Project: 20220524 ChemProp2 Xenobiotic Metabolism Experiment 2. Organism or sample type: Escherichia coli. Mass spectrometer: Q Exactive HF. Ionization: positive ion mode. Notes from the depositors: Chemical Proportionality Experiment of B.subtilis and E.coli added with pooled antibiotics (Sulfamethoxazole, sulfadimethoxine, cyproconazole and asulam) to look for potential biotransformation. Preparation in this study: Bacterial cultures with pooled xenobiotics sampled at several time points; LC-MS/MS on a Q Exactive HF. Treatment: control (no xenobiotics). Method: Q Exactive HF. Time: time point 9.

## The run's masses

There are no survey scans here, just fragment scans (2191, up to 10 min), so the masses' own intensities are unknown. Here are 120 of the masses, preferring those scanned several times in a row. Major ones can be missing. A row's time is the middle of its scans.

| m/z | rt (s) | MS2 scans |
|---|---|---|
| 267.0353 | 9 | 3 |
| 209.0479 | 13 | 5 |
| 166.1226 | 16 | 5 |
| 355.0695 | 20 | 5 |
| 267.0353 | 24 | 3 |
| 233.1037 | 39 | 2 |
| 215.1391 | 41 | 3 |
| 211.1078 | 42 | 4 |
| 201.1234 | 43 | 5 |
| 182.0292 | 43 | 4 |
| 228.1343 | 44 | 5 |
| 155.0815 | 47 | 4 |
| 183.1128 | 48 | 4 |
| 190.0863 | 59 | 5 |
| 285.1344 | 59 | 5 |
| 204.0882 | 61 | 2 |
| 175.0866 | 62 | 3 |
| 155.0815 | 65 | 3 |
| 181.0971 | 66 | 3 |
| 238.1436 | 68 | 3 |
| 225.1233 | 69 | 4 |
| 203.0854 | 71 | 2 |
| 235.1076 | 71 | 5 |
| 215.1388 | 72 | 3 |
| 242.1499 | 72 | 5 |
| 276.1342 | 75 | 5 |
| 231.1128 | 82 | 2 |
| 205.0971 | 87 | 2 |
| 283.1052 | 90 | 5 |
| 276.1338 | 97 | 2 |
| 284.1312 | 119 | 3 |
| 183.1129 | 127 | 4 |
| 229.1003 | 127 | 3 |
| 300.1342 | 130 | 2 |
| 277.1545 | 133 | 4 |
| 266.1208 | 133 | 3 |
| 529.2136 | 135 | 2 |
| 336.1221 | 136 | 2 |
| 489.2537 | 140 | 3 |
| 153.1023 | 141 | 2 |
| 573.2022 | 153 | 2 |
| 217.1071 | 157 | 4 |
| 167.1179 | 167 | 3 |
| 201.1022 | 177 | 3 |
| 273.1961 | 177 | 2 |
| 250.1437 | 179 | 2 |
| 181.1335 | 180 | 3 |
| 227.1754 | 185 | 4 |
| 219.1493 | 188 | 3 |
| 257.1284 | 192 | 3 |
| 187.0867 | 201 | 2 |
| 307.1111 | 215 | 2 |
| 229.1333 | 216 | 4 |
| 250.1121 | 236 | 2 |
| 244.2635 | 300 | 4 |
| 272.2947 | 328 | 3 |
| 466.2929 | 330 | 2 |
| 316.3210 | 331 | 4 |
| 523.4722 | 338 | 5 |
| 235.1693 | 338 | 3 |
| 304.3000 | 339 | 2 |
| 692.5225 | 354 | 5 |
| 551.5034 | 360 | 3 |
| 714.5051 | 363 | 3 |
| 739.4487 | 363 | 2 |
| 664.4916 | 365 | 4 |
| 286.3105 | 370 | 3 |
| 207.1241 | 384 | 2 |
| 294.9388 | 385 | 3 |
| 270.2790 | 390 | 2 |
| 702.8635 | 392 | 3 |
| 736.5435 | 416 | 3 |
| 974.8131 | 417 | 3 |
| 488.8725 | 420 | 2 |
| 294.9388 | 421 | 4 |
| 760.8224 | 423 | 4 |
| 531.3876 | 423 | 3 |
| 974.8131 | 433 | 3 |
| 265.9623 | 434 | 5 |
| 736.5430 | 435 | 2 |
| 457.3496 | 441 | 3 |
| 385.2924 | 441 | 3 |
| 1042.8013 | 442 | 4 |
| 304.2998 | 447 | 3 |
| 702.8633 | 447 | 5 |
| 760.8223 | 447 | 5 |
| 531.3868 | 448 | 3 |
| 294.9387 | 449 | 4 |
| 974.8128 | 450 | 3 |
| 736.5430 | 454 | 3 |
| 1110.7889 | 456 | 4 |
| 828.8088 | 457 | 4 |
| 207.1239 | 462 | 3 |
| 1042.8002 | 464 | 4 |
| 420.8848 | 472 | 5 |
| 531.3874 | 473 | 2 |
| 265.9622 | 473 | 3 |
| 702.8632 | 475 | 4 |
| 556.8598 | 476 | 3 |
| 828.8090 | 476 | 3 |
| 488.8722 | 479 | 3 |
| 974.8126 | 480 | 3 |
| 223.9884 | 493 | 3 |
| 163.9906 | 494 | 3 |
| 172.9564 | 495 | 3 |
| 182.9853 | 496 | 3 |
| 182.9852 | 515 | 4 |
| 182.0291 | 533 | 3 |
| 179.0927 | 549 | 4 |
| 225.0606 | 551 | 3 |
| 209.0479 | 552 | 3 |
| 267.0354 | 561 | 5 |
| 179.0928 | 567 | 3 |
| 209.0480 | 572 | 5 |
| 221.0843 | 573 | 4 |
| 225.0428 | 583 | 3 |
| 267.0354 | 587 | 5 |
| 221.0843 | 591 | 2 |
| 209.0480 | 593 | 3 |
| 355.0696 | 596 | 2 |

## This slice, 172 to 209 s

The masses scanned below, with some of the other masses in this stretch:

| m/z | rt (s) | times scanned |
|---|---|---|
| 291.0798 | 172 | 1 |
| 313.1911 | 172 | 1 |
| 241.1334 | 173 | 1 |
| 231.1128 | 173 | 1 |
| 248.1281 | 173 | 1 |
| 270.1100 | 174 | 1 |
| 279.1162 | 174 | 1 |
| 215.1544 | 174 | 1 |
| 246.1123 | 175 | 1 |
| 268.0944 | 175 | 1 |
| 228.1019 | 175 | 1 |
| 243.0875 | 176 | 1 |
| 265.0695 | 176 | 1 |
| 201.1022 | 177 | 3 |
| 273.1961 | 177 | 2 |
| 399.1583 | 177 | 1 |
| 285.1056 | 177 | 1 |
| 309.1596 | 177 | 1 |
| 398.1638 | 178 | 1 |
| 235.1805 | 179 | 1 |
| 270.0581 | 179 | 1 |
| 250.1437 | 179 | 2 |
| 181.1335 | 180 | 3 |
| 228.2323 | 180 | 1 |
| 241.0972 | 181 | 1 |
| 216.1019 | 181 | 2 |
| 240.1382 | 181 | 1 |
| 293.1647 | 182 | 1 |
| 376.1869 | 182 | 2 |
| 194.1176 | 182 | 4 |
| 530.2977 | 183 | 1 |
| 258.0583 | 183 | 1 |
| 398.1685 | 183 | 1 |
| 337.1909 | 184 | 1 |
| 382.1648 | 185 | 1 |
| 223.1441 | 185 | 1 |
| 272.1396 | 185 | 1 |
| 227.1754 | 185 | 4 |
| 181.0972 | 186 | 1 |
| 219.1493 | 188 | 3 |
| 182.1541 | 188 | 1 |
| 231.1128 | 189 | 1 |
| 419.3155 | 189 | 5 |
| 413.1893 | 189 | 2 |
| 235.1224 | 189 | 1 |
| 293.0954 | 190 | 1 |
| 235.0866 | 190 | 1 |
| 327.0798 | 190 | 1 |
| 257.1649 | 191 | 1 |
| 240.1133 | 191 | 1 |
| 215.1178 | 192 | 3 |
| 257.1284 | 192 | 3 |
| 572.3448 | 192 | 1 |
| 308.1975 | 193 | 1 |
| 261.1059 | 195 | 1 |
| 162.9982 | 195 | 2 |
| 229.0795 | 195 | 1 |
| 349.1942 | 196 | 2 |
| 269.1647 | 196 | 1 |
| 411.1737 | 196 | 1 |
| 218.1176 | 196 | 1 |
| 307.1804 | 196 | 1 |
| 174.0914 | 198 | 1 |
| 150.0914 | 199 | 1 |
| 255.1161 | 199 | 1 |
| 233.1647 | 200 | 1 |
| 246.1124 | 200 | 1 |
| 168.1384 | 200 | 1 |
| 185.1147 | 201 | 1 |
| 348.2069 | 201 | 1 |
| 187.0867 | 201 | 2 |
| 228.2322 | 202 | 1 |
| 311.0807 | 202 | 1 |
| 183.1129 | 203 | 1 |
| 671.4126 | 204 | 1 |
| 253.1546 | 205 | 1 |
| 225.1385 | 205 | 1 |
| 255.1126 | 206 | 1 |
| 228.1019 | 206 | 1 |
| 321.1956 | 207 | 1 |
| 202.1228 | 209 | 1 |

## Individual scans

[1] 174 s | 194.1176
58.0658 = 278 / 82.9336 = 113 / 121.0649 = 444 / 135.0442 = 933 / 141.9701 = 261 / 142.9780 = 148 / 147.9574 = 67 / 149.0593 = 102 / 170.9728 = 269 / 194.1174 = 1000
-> The ion is C11H16NO2+. A better scan would help confirm this.
Peak assignments:
  194.1174: precursor
  149.0593: C9H9O2+ loss of C2H7N
  135.0442: C8H7O2+ loss of C3H9N
  121.0649: C8H9O+ loss of C3H7NO
  58.0658: C3H8N+

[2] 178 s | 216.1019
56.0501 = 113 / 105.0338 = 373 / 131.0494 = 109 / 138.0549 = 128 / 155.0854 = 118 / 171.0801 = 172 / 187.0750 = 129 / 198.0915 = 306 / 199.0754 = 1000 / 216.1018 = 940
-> C13H14NO2+; most likely C13H13NO2 as [M+H]+. No structure assigned.
Peak assignments:
  216.1018: precursor
  199.0754: C13H11O2+ loss of NH3
  198.0915: C13H12NO+ loss of H2O
  187.0750: C12H11O2+ loss of CH3N
  171.0801: C12H11O+ loss of CH3NO
  155.0854: C12H11+ loss of CH3NO2
  138.0549: C7H8NO2+ loss of C6H6
  131.0494: C9H7O+ loss of C4H7NO
  105.0338: C7H5O+
  56.0501: C3H6N+

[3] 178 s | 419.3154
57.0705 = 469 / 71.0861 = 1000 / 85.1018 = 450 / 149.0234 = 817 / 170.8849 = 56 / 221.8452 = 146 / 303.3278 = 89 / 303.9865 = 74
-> C26H43O4+; most likely C26H42O4 as [M+H]+. No structure assigned. Class: Benzene and substituted derivatives.
Peak assignments:
  149.0234: C8H5O3+
  85.1018: C6H13+
  71.0861: C5H11+
  57.0705: C4H9+

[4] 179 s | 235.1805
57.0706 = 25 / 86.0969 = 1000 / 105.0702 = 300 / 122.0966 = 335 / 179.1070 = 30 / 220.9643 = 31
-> C14H23N2O+; most likely C14H22N2O as [M+H]+. No structure assigned. Class: Carboxylic acids and derivatives.
Peak assignments:
  122.0966: C8H12N+
  105.0702: C8H9+
  86.0969: C5H12N+

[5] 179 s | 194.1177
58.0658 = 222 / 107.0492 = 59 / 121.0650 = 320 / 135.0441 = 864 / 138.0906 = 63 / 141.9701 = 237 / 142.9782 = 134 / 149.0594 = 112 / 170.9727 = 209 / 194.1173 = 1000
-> The ion is C11H16NO2+. A better scan would help confirm this.
Peak assignments:
  194.1173: precursor
  149.0594: C9H9O2+ loss of C2H7N
  138.0906: C8H12NO+ loss of C3H4O
  135.0441: C8H7O2+ loss of C3H9N
  121.0650: C8H9O+ loss of C3H7NO
  107.0492: C7H7O+ loss of C4H9NO
  58.0658: C3H8N+

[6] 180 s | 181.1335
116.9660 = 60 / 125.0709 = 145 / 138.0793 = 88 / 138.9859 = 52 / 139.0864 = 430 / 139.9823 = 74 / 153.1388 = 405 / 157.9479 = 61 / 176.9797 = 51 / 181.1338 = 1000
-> C10H17N2O+; most likely C10H16N2O as [M+H]+. No structure assigned.
Peak assignments:
  181.1338: precursor
  153.1388: C9H17N2+ loss of CO
  139.0864: C7H11N2O+ loss of C3H6
  138.0793: C7H10N2O+•
  125.0709: C6H9N2O+ loss of C4H8

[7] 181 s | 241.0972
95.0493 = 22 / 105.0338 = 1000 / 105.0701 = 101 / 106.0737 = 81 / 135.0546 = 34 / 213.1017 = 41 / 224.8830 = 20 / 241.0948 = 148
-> C14H13N2O2+; most likely C14H12N2O2 as [M+H]+. No structure assigned.
Peak assignments:
  241.0948: precursor
  213.1017: C13H13N2O+ loss of CO
  105.0701: C8H9+
  105.0338: C7H5O+

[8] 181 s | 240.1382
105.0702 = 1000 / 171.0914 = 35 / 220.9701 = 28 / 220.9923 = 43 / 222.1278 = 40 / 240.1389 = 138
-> The ion is C16H18NO+.
Peak assignments:
  240.1389: precursor
  222.1278: C16H16N+ loss of H2O
  105.0702: C8H9+

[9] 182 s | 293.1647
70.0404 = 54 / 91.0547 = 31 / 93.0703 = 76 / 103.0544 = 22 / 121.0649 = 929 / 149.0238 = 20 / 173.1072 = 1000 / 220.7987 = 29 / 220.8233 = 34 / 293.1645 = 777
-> The ion is C19H21N2O+.
Peak assignments:
  293.1645: precursor
  173.1072: C11H13N2+
  121.0649: C8H9O+
  93.0703: C7H9+

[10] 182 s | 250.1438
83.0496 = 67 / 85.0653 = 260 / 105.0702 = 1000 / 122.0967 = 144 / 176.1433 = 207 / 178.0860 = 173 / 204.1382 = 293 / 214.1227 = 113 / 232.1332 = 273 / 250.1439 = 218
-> The ion is C14H20NO3+.
Peak assignments:
  250.1439: precursor
  232.1332: C14H18NO2+ loss of H2O
  214.1227: C14H16NO+ loss of 2 H2O
  204.1382: C13H18NO+ loss of CH2O2
  178.0860: C10H12NO2+ loss of C4H8O
  176.1433: C12H18N+ loss of C2H2O3
  122.0967: C8H12N+
  105.0702: C8H9+
  85.0653: C5H9O+
  83.0496: C5H7O+

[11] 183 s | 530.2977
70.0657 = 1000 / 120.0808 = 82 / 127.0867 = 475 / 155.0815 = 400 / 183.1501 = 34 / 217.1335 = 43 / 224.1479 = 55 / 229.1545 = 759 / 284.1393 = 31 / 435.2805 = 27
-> The ion is C27H40N5O6+. Class: Polypeptides.
Peak assignments:
  229.1545: C11H21N2O3+
  217.1335: C13H17N2O+
  155.0815: C7H11N2O2+
  127.0867: C6H11N2O+
  120.0808: C8H10N+
  70.0657: C4H8N+

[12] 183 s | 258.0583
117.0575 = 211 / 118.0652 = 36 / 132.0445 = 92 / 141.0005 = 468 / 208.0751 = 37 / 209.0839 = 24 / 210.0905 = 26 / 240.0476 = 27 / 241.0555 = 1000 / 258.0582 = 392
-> C14H12NO2S+; most likely C14H11NO2S as [M+H]+. No structure assigned.
Structure candidates for C14H11NO2S [M+H]+, most likely first:
  O=S(c1ccc(O)cc1)c1c[nH]c2ccccc12 (in silico): 0.21
  not listed: 0.79
Peak assignments:
  258.0582: precursor
  241.0555: C14H11NOS+•
  141.0005: C6H5O2S+
  132.0445: C8H6NO+
  117.0575: C8H7N+•

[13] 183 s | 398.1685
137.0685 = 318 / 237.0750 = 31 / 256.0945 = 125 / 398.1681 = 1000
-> The ion is C19H25N3NaO5+.
Peak assignments:
  398.1681: precursor
  256.0945: C13H15NNaO3+
  137.0685: C5H10N2NaO+

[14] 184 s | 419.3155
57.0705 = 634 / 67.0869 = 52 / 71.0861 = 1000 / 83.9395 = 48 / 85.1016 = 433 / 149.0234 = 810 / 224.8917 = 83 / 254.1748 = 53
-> C26H43O4+; most likely C26H42O4 as [M+H]+. No structure assigned. Class: Benzene and substituted derivatives.
Peak assignments:
  149.0234: C8H5O3+
  85.1016: C6H13+
  71.0861: C5H11+
  57.0705: C4H9+

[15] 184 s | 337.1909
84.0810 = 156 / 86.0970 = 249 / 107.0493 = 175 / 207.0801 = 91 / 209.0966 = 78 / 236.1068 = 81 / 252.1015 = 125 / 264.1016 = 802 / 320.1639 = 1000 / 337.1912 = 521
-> The ion is C21H25N2O2+.
Peak assignments:
  337.1912: precursor
  320.1639: C21H22NO2+ loss of NH3
  264.1016: C17H14NO2+ loss of C4H11N
  252.1015: C16H14NO2+ loss of C5H11N
  236.1068: C16H14NO+
  209.0966: C15H13O+
  207.0801: C15H11O+
  107.0493: C7H7O+
  86.0970: C5H12N+
  84.0810: C5H10N+

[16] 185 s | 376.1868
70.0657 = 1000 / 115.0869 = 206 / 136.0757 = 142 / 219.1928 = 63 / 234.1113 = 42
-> C19H26N3O5+; most likely C19H25N3O5 as [M+H]+. No structure assigned. Class: Carboxylic acids and derivatives.
Structure candidates for C19H25N3O5 [M+H]+, most likely first:
  CC(C)C(=O)C(=O)NC(Cc1ccc(O)cc1)C(=O)N1CCCC1C(N)=O (in silico): 0.14
  not listed: 0.86
Peak assignments:
  136.0757: C8H10NO+
  115.0869: C5H11N2O+
  70.0657: C4H8N+

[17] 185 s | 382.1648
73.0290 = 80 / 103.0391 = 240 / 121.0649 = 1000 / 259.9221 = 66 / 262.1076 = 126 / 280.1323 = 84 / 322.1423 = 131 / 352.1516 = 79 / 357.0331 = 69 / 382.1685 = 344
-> The ion is C22H24NO5+.
Peak assignments:
  382.1685: precursor
  262.1076: C14H16NO4+
  121.0649: C8H9O+
  103.0391: C4H7O3+
  73.0290: C3H5O2+

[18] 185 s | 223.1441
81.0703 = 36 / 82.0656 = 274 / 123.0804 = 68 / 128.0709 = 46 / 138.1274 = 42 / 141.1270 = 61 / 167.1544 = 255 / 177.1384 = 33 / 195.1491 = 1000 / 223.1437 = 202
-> The ion is C12H19N2O2+.
Peak assignments:
  223.1437: precursor
  195.1491: C11H19N2O+ loss of CO
  167.1544: C10H19N2+ loss of C2O2
  141.1270: C9H17O+ loss of C3H2N2O
  138.1274: C9H16N+ loss of C3H3NO2
  128.0709: C6H10NO2+ loss of C6H9N
  123.0804: C8H11O+
  82.0656: C5H8N+

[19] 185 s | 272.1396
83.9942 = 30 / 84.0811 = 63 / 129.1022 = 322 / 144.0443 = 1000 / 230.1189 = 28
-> Best ion formula, uncertain: C15H18N3O2+. Class: Indoles and derivatives.
Peak assignments:
  144.0443: C9H6NO+
  129.1022: C6H13N2O+
  84.0811: C5H10N+

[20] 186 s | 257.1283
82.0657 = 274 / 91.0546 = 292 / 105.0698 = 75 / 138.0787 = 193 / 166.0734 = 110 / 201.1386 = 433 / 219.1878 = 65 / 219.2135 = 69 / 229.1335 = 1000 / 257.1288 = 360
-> The ion is C15H17N2O2+.
Peak assignments:
  257.1288: precursor
  229.1335: C14H17N2O+ loss of CO
  201.1386: C13H17N2+ loss of C2O2
  166.0734: C8H10N2O2+•
  138.0787: C7H10N2O+•
  105.0698: C8H9+
  91.0546: C7H7+
  82.0657: C5H8N+

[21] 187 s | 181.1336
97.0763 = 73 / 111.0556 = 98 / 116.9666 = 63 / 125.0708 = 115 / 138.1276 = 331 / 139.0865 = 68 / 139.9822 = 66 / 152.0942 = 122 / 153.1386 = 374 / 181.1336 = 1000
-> Best ion formula, uncertain: C10H17N2O+.
Peak assignments:
  181.1336: precursor
  153.1386: C9H17N2+ loss of CO
  152.0942: C8H12N2O+•
  139.0865: C7H11N2O+ loss of C3H6
  138.1276: C9H16N+ loss of HNCO
  125.0708: C6H9N2O+ loss of C4H8
  111.0556: C5H7N2O+ loss of C5H10
  97.0763: C5H9N2+ loss of C5H8O

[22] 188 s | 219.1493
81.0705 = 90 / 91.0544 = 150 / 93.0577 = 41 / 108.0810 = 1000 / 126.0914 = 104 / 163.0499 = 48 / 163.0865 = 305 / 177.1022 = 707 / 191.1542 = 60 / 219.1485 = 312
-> The ion is C13H19N2O+.
Peak assignments:
  219.1485: precursor
  191.1542: C12H19N2+ loss of CO
  177.1022: C10H13N2O+ loss of C3H6
  163.0865: C9H11N2O+ loss of C4H8
  126.0914: C7H12NO+ loss of C6H7N
  108.0810: C7H10N+
  91.0544: C7H7+
  81.0705: C6H9+

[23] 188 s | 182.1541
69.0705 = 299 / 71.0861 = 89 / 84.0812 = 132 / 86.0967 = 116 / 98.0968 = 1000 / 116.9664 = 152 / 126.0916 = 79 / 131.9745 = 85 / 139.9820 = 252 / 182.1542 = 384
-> The ion is C11H20NO+. Possibly formed in the source.
Peak assignments:
  182.1542: precursor
  126.0916: C7H12NO+ loss of C4H8
  98.0968: C6H12N+ loss of C5H8O
  86.0967: C5H12N+ loss of C6H8O
  84.0812: C5H10N+ loss of C6H10O
  71.0861: C5H11+
  69.0705: C5H9+

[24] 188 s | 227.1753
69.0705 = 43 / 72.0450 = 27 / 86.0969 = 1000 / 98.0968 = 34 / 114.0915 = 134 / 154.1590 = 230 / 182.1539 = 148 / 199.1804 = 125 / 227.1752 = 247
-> The ion is C12H23N2O2+. Class: Carboxylic acids and derivatives.
Peak assignments:
  227.1752: precursor
  199.1804: C11H23N2O+ loss of CO
  182.1539: C11H20NO+ loss of CH3NO
  154.1590: C10H20N+ loss of C2H3NO2
  114.0915: C6H12NO+
  86.0969: C5H12N+
  69.0705: C5H9+

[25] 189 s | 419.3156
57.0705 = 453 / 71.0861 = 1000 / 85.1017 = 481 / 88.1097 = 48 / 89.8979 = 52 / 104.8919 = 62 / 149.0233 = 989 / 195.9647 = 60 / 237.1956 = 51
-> C26H43O4+; most likely C26H42O4 as [M+H]+. No structure assigned. Class: Benzene and substituted derivatives.
Peak assignments:
  149.0233: C8H5O3+
  85.1017: C6H13+
  71.0861: C5H11+
  57.0705: C4H9+

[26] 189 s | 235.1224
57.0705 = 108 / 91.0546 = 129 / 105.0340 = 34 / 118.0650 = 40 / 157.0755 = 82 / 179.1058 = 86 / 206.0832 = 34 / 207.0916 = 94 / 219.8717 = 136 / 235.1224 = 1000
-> Best ion formula, uncertain: C16H15N2+.
Peak assignments:
  235.1224: precursor
  207.0916: C14H11N2+ loss of C2H4
  206.0832: C14H10N2+•
  157.0755: C10H9N2+ loss of C6H6
  118.0650: C8H8N+
  91.0546: C7H7+
  57.0705: C4H9+

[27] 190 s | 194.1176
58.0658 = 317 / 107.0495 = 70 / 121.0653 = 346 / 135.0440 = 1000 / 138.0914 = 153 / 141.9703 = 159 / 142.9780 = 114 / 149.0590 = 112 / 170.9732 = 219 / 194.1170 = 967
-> [M]+ of C11H16NO2; best candidate, uncertain: (4-carboxyphenyl)methyl-trimethylazanium, C[N+](C)(C)Cc1ccc(C(=O)O)cc1.
Structure candidates for C11H16NO2 [M]+, most likely first:
  (4-carboxyphenyl)methyl-trimethylazanium, C[N+](C)(C)Cc1ccc(C(=O)O)cc1: 0.52
  (3-carboxyphenyl)methyl-trimethylazanium, C[N+](C)(C)Cc1cccc(C(=O)O)c1: 0.06
  not listed: 0.42
Peak assignments:
  194.1170: precursor
  149.0590: C9H9O2+ loss of C2H7N
  138.0914: C8H12NO+ loss of C3H4O
  135.0440: C8H7O2+ loss of C3H9N
  121.0653: C8H9O+ loss of C3H7NO
  107.0495: C7H7O+ loss of C4H9NO
  58.0658: C3H8N+

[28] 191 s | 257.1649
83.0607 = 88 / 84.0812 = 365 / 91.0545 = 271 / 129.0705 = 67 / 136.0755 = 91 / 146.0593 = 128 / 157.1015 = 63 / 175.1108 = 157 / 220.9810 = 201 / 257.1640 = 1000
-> C16H21N2O+; most likely C16H20N2O as [M+H]+. No structure assigned.
Peak assignments:
  257.1640: precursor
  157.1015: C12H13+
  146.0593: C9H8NO+
  136.0755: C8H10NO+
  129.0705: C10H9+
  91.0545: C7H7+
  84.0812: C5H10N+
  83.0607: C4H7N2+

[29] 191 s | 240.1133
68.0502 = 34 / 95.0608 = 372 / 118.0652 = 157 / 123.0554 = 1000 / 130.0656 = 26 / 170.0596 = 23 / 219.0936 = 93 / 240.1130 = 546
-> C14H14N3O+; most likely C14H13N3O as [M+H]+. No structure assigned. Class: Indoles and derivatives.
Peak assignments:
  240.1130: precursor
  123.0554: C6H7N2O+
  118.0652: C8H8N+
  95.0608: C5H7N2+

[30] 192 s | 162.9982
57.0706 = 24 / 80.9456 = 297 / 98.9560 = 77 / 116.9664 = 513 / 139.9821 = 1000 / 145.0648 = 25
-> Reads as inorganic or metal-containing ion.

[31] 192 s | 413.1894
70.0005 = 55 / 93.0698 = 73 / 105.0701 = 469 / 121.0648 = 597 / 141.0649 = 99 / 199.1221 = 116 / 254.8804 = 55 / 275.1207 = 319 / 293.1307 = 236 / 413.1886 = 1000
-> Best ion formula, uncertain: C23H29N2O3S+.
Peak assignments:
  413.1886: precursor
  275.1207: C15H19N2OS+
  121.0648: C8H9O+
  105.0701: C8H9+
  93.0698: C7H9+

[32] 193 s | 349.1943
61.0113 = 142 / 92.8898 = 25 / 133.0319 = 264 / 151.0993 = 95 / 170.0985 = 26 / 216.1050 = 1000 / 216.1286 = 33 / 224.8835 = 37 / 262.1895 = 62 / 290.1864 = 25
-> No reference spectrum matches. Formula candidates: C19H29N2O2S+ 0.71. The first would be C19H28N2O2S as [M+H]+. Assuming C19H29N2O2S+: assigned ions: 216.1050 C10H18NO2S+, 133.0319 C5H9O2S+, 61.0113 C2H5S+.

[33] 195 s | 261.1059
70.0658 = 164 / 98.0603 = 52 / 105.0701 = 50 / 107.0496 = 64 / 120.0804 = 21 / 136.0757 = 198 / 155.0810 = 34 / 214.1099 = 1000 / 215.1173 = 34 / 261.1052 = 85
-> C14H17N2OS+ fits the precursor's mass; [M+H]+ of C14H16N2OS. Structure not assigned.
Peak assignments:
  261.1052: precursor
  214.1099: C13H14N2O+•
  136.0757: C8H10NO+
  107.0496: C7H7O+
  105.0701: C8H9+
  98.0603: C5H8NO+
  70.0658: C4H8N+

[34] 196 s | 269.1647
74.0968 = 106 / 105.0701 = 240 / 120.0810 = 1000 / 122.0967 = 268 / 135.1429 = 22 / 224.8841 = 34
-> C17H21N2O+; most likely C17H20N2O as [M+H]+. No structure assigned.
Structure candidates for C17H20N2O [M+H]+, most likely first:
  2-amino-3-phenyl-N-(2-phenylethyl)propanamide, NC(Cc1ccccc1)C(=O)NCCc1ccccc1 (in silico): 0.14
  not listed: 0.86
Peak assignments:
  122.0967: C8H12N+
  120.0810: C8H10N+
  105.0701: C8H9+
  74.0968: C4H12N+

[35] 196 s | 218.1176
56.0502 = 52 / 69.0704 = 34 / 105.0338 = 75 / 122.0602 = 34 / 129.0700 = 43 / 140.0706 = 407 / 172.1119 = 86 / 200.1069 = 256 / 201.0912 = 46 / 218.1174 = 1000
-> The ion is C13H16NO2+.
Peak assignments:
  218.1174: precursor
  201.0912: C13H13O2+ loss of NH3
  200.1069: C13H14NO+ loss of H2O
  172.1119: C12H14N+ loss of CH2O2
  140.0706: C7H10NO2+ loss of C6H6
  129.0700: C10H9+ loss of C3H7NO2
  122.0602: C7H8NO+ loss of C6H8O
  105.0338: C7H5O+
  69.0704: C5H9+
  56.0502: C3H6N+

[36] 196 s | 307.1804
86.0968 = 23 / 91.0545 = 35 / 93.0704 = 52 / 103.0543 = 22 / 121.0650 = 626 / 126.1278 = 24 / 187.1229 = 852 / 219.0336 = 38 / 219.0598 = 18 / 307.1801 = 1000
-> The ion is C20H23N2O+.
Peak assignments:
  307.1801: precursor
  187.1229: C12H15N2+
  121.0650: C8H9O+
  93.0704: C7H9+
  91.0545: C7H7+

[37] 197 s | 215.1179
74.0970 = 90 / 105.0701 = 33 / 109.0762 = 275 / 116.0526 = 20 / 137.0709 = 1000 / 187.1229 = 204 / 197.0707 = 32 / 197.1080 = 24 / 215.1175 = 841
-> C13H15N2O+; most likely C13H14N2O as [M+H]+. No structure assigned.
Structure candidates for C13H14N2O [M+H]+, most likely first:
  Butrepyrazinone, Cc1nc(Cc2ccccc2)c(=O)[nH]c1C: 0.36
  6-benzyl-3,5-dimethyl-1H-pyrazin-2-one, Cc1nc(C)c(=O)[nH]c1Cc1ccccc1: 0.04
  not listed: 0.60
Peak assignments:
  215.1175: precursor
  187.1229: C12H15N2+ loss of CO
  137.0709: C7H9N2O+ loss of C6H6
  109.0762: C6H9N2+

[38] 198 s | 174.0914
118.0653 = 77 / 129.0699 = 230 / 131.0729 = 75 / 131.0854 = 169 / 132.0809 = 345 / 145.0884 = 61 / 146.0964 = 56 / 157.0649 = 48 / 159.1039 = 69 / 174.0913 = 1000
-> C11H12NO+; most likely C11H11NO as [M+H]+. No structure assigned.
Peak assignments:
  174.0913: precursor
  157.0649: C11H9O+ loss of NH3
  146.0964: C10H12N+ loss of CO
  145.0884: C10H11N+•
  132.0809: C9H10N+ loss of C2H2O
  131.0854: C10H11+ loss of HNCO
  129.0699: C10H9+ loss of CH3NO
  118.0653: C8H8N+ loss of C3H4O

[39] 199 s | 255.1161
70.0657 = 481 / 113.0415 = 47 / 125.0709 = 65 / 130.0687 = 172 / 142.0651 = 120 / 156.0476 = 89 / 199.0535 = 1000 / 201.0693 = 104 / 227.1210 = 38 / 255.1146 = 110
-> The ion is C12H19N2O2S+. Class: Carboxylic acids and derivatives.
Peak assignments:
  255.1146: precursor
  201.0693: C8H13N2O2S+ loss of C4H6
  199.0535: C8H11N2O2S+ loss of C4H8
  156.0476: C7H10NOS+ loss of C5H9NO
  142.0651: C10H8N+
  130.0687: C6H12NS+
  125.0709: C6H9N2O+
  113.0415: C6H9S+
  70.0657: C4H8N+

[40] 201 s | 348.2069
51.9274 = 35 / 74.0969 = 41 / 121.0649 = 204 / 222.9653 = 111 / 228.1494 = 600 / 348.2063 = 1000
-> C22H26N3O+; most likely C22H25N3O as [M+H]+. No structure assigned.
Structure candidates for C22H25N3O [M+H]+, most likely first:
  2-[[bis(2-pyridin-2-ylethyl)amino]methyl]-4-methylphenol, Cc1ccc(O)c(CN(CCc2ccccn2)CCc2ccccn2)c1: 0.21
  not listed: 0.79
Peak assignments:
  348.2063: precursor
  228.1494: C14H18N3+
  121.0649: C8H9O+
  74.0969: C4H12N+

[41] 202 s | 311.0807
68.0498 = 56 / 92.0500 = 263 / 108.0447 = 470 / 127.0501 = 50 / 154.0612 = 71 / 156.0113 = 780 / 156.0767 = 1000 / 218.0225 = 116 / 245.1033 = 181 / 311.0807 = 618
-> Sulfadimethoxine, C12H14N4O4S, [M+H]+, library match (level 2). SMILES c1(NS(=O)(=O)c2ccc(N)cc2)cc(OC)nc(OC)n1 Ambiguous: Sulfadoxine (COc1ncnc(NS(=O)(=O)c2ccc(N)cc2)c1OC) fits too. Belongs to Benzenoids / Benzene and substituted derivatives.
Peak assignments:
  311.0807: precursor
  245.1033: C12H13N4O2+ loss of H2O2S
  218.0225: C6H8N3O4S+ loss of C6H7N
  156.0767: C6H10N3O2+
  156.0113: C6H6NO2S+
  154.0612: C6H8N3O2+
  127.0501: C5H7N2O2+
  108.0447: C6H6NO+
  92.0500: C6H6N+
  68.0498: C4H6N+

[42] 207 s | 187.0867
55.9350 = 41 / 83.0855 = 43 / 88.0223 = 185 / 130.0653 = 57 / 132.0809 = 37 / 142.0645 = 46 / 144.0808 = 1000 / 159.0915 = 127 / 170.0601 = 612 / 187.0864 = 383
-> C11H11N2O+; most likely C11H10N2O as [M+H]+. No structure assigned.
Structure candidates for C11H10N2O [M+H]+, most likely first:
  3,9-dihydro-2H-pyrido[3,4-b]indol-1-ol, OC1=c2[nH]c3ccccc3c2=CCN1: 0.23
  1,2,4,9-tetrahydropyrido[3,4-b]indol-3-one, O=C1Cc2c([nH]c3ccccc23)CN1: 0.03
  not listed: 0.74
Peak assignments:
  187.0864: precursor
  170.0601: C11H8NO+ loss of NH3
  159.0915: C10H11N2+ loss of CO
  144.0808: C10H10N+ loss of HNCO
  142.0645: C10H8N+ loss of CH3NO
  130.0653: C9H8N+ loss of C2H3NO

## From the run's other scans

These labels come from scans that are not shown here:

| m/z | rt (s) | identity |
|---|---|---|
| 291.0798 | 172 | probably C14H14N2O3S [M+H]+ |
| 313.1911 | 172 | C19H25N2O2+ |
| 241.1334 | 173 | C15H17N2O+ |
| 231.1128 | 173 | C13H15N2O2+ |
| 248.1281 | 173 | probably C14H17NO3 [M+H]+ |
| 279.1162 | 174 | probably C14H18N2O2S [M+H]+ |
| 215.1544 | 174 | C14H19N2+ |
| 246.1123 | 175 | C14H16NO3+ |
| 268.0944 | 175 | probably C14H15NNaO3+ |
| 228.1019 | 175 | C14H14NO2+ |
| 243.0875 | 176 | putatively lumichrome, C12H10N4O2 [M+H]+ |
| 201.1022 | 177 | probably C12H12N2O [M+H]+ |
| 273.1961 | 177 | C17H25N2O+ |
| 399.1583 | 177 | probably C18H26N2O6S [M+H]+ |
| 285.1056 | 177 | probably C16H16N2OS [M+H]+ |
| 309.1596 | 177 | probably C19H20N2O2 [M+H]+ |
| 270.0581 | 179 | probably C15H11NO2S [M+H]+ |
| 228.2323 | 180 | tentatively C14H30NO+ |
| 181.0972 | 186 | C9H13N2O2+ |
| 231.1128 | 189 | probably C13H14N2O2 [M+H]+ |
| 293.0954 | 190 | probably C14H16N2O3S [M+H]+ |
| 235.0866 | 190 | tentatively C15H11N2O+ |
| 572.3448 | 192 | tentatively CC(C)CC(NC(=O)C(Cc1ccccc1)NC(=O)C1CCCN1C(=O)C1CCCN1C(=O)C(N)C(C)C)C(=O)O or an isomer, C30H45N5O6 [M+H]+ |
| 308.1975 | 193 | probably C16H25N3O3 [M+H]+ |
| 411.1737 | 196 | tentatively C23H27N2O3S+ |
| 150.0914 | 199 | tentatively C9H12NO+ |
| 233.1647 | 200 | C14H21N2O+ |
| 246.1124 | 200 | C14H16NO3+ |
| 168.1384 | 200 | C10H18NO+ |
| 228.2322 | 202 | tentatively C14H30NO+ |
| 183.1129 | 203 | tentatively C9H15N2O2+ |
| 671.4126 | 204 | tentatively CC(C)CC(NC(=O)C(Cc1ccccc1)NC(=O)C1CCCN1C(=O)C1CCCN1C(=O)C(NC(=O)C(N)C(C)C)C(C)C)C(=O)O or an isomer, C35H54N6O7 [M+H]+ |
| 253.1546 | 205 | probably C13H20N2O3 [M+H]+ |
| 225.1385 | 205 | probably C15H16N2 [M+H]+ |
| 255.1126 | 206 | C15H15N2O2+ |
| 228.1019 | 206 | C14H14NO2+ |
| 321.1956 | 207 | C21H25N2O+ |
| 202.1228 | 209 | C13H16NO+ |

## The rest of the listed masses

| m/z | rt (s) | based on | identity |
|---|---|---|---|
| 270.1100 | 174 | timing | probably [M+Na]+ of the molecule that gives 248.1281 (C14H17NO3) |
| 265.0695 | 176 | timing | probably [M+Na]+ of the molecule that gives 243.0875 (putatively lumichrome) |
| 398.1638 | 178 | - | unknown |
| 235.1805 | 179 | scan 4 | probably C14H22N2O [M+H]+ |
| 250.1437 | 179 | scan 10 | C14H20NO3+ |
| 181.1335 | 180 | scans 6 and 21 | probably C10H16N2O [M+H]+ |
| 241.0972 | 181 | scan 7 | probably C14H12N2O2 [M+H]+ |
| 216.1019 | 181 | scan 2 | probably C13H13NO2 [M+H]+ |
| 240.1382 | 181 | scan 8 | C16H18NO+ |
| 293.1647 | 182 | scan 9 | C19H21N2O+ |
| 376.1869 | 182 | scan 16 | probably C19H25N3O5 [M+H]+ |
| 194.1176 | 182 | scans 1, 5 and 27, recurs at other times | tentatively (4-carboxyphenyl)methyl-trimethylazanium, C11H16NO2 [M]+, usually a lab contaminant (perhaps background, or a peak's tail) |
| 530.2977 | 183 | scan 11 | C27H40N5O6+ |
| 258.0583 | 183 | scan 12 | probably C14H11NO2S [M+H]+ |
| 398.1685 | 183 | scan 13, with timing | probably [M+Na]+ of the molecule that gives 376.1869 (C19H25N3O5) |
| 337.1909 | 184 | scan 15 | C21H25N2O2+ |
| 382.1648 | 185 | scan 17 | C22H24NO5+ |
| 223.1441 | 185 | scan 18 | C12H19N2O2+ |
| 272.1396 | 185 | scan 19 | tentatively C15H18N3O2+ |
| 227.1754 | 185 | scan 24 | C12H23N2O2+ |
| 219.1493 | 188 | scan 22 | C13H19N2O+ |
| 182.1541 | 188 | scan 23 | C11H20NO+ |
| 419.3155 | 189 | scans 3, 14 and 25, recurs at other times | probably C26H42O4 [M+H]+ (perhaps background, or a peak's tail) |
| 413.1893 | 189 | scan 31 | tentatively C23H29N2O3S+ |
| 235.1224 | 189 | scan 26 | tentatively C16H15N2+ |
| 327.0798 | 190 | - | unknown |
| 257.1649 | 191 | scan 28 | probably C16H20N2O [M+H]+ |
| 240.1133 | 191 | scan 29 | probably C14H13N3O [M+H]+ |
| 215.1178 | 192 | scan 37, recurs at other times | probably C13H14N2O [M+H]+ (perhaps background, or a peak's tail) |
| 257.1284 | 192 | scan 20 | C15H17N2O2+ |
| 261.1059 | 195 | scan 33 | probably C14H16N2OS [M+H]+ |
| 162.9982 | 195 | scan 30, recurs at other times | probably an inorganic or metal-containing ion (perhaps background, or a peak's tail) |
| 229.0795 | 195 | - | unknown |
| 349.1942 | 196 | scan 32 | unknown |
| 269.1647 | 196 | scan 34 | probably C17H20N2O [M+H]+ |
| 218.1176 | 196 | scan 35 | C13H16NO2+ |
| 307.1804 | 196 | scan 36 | C20H23N2O+ |
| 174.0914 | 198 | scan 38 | probably C11H11NO [M+H]+ |
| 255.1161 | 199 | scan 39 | C12H19N2O2S+ |
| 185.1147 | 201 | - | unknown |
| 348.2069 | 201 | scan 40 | probably C22H25N3O [M+H]+ |
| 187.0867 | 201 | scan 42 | probably C11H10N2O [M+H]+ |
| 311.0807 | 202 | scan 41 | putatively Sulfadimethoxine or an isomer, C12H14N4O4S [M+H]+, often an added standard |

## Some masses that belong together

- At 173 s, 2 masses probably come from one molecule, C14H17NO3: 248.1281 [M+H]+ and 270.1100 [M+Na]+.
- At 176 s, 2 masses probably come from one molecule, putatively lumichrome (C12H10N4O2): 243.0875 [M+H]+ and 265.0695 [M+Na]+.
- At 182 s, 2 masses probably come from one molecule, C19H25N3O5: 376.1869 [M+H]+ and 398.1685 [M+Na]+.